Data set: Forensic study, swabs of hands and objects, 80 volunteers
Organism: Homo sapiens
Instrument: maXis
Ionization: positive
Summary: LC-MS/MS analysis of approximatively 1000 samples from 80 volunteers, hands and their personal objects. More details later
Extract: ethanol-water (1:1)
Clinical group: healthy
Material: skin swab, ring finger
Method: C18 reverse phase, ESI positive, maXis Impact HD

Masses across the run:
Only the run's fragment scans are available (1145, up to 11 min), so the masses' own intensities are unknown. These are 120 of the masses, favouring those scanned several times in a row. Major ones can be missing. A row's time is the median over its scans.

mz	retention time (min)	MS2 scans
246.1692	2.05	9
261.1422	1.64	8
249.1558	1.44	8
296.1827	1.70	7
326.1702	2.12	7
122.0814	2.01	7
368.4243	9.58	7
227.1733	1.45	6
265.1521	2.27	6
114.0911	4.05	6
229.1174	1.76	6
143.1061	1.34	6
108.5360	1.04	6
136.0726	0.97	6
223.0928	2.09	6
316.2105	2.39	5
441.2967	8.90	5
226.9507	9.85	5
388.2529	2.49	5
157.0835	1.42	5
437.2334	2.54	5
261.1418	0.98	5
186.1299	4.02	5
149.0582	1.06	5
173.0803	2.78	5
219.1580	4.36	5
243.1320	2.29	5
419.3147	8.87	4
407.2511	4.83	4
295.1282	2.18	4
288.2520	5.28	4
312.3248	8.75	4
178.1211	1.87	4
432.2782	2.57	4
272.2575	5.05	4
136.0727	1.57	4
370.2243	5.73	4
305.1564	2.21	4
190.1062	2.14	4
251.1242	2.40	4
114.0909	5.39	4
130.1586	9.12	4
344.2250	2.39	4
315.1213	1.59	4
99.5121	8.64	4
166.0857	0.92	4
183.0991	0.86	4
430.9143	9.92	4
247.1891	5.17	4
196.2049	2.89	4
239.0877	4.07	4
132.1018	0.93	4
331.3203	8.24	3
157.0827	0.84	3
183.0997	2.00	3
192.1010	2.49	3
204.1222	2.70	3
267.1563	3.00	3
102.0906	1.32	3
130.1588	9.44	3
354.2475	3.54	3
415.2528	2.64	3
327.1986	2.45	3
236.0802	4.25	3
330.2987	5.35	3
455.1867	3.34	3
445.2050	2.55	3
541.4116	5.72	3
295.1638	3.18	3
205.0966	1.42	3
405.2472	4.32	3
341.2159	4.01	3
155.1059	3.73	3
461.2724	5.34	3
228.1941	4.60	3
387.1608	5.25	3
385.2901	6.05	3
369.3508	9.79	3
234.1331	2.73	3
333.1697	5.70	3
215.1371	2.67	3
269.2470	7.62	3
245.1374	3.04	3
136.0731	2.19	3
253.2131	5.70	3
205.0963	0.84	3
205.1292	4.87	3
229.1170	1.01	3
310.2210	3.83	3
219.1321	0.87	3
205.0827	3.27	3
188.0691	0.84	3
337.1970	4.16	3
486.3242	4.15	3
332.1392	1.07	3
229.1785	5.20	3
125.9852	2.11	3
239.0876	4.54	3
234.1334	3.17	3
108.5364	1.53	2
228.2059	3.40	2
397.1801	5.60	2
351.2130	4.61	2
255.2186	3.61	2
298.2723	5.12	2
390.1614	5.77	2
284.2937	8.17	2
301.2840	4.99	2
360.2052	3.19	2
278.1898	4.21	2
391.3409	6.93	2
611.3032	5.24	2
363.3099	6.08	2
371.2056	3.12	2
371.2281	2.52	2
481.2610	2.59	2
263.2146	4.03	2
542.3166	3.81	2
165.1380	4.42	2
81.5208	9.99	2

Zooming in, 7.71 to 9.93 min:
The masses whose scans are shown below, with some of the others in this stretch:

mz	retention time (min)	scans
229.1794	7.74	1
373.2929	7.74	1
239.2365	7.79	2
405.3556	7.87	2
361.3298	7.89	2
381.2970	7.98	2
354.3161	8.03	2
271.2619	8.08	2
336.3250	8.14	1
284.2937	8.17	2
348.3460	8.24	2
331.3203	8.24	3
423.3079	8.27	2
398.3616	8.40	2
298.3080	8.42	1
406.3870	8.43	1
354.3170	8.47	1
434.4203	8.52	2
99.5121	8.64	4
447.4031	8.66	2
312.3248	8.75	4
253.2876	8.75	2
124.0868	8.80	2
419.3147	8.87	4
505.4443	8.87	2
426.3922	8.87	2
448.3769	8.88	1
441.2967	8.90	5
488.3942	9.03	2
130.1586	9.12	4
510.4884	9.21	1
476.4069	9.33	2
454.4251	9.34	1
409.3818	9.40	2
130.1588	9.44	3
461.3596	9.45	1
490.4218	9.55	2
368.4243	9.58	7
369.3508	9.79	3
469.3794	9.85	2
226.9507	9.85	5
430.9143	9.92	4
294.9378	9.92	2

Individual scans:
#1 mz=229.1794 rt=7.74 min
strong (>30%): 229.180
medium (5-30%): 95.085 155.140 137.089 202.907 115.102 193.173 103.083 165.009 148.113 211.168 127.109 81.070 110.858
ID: Composition C13H25O3+; not identified further.

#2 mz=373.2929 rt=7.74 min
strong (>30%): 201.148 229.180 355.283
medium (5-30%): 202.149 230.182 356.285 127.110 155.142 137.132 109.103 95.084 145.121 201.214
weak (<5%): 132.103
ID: Ion formula probably C21H41O5+.
Peak assignments:
- 137.132 C10H17+
- 145.121 C8H17O2+
- 155.142 C10H19O+
- 201.148 C11H21O3+
- 229.180 C13H25O3+
- 355.283 C21H39O4+ loss of H2O

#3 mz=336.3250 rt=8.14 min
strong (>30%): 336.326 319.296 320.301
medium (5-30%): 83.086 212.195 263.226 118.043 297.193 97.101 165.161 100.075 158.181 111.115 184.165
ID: Ion formula probably C22H42NO+.

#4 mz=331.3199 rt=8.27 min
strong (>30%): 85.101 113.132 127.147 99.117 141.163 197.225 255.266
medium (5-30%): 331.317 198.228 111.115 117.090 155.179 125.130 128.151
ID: Ion formula probably C20H43O3+. This ion alone may not settle the call.
Peak assignments:
- 85.101 C6H13+
- 99.117 C7H15+
- 113.132 C8H17+
- 117.090 C6H13O2+
- 127.147 C9H19+
- 141.163 C10H21+
- 155.179 C11H23+
- 197.225 C14H29+
- 255.266 C17H35O+ loss of C3H8O2
- 331.317 C20H43O3+ (precursor)

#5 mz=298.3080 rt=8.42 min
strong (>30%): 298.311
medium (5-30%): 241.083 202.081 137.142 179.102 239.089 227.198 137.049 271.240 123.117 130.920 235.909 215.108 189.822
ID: Ion formula probably C19H40NO+. A better scan would help confirm this. Some main peaks are unassigned, so the spectrum may be mixed.

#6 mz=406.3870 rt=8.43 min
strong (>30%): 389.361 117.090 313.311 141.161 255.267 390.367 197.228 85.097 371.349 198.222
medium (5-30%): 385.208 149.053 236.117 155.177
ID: Composition C23H52NO4+; not identified further. A better scan would help confirm this. Some main peaks are unassigned, so the spectrum may be mixed.

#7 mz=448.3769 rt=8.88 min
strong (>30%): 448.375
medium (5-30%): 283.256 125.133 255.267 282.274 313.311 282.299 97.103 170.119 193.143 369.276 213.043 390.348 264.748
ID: Ion formula probably C26H51NNaO3+. This ion alone may not settle the call.

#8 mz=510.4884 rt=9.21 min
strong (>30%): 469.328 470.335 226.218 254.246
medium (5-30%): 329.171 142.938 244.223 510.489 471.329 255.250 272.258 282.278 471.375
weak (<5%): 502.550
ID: Ion formula probably C32H64NO3+. A better scan would help confirm this. Some main peaks are unassigned, so the spectrum may be mixed.

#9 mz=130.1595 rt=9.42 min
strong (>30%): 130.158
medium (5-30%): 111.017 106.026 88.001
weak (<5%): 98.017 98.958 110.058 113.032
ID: Ion formula probably C8H20N+. A better scan would help confirm this.

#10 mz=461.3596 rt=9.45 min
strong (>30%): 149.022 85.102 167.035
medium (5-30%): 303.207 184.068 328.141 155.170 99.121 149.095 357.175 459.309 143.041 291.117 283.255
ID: Ion formula probably C29H49O4+. Some main peaks are unassigned, so the spectrum may be mixed.

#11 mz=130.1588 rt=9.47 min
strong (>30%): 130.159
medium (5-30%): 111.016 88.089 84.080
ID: Ion formula probably C8H20N+.

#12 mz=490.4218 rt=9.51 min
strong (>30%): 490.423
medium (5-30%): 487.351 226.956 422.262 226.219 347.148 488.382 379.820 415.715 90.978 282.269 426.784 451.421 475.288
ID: Ion formula probably C29H57NNaO3+. This ion alone may not settle the call.

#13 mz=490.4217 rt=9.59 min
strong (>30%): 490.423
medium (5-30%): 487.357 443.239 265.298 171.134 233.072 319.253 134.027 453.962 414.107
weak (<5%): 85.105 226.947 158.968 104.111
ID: Ion formula probably C29H57NNaO3+. This ion alone may not settle the call.

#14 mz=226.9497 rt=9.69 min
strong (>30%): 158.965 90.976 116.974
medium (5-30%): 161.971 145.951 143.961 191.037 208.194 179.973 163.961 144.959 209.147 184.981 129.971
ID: Likely salt cluster ion. A better scan would help confirm this.

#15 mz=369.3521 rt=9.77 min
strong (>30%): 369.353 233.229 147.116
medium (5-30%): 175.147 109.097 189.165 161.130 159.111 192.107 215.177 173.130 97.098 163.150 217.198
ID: Ion formula probably C27H45+. Some main peaks are unassigned, so the spectrum may be mixed.

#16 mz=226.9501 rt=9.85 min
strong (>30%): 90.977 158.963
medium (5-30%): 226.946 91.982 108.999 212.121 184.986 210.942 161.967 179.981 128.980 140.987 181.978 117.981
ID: Likely salt cluster ion. A better scan would help confirm this.

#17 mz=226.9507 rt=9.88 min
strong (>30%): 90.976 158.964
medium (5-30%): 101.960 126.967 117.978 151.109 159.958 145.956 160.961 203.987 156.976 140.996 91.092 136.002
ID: Likely salt cluster ion.

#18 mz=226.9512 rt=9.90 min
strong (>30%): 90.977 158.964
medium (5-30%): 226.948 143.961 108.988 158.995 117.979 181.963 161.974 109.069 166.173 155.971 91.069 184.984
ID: Likely salt cluster ion.

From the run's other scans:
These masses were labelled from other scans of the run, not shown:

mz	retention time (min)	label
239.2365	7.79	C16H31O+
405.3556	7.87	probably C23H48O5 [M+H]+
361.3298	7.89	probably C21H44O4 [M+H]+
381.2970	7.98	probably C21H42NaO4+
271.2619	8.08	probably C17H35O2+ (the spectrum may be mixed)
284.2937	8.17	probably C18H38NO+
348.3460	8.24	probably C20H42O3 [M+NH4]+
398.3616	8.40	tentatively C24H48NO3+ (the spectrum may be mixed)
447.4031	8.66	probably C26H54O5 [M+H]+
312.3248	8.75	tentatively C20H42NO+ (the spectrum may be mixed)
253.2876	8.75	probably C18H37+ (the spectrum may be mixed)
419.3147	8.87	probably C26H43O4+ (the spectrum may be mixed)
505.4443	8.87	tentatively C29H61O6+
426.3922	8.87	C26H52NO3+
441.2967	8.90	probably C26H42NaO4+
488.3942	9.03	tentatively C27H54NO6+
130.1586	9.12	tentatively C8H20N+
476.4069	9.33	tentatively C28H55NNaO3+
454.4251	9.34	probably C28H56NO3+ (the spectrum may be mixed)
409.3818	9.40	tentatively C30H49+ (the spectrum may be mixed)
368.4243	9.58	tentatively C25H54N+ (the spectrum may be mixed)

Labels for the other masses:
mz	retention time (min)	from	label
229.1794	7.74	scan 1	probably C13H25O3+
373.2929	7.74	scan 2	tentatively C21H41O5+
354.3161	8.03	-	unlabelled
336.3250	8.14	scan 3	tentatively C22H42NO+
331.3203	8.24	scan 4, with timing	probably [M+H]+ of the molecule that gives 348.3460 (C20H42O3)
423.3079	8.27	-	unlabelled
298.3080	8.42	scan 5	tentatively C19H40NO+ (the spectrum may be mixed)
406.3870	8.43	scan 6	probably C23H52NO4+ (the spectrum may be mixed)
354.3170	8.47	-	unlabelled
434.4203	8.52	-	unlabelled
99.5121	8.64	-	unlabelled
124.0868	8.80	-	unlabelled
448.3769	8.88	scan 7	tentatively C26H51NNaO3+
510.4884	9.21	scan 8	tentatively C32H64NO3+ (the spectrum may be mixed)
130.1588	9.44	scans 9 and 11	tentatively C8H20N+
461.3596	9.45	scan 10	tentatively C29H49O4+ (the spectrum may be mixed)
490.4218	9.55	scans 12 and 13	tentatively C29H57NNaO3+
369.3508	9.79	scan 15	tentatively C27H45+ (the spectrum may be mixed)
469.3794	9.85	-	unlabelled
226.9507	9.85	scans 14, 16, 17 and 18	probably a salt cluster ion
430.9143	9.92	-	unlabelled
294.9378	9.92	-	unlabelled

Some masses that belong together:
- At 8.24 min, 2 masses probably come from one molecule, C20H42O3: 348.3460 [M+NH4]+ and 331.3203 [M+H]+.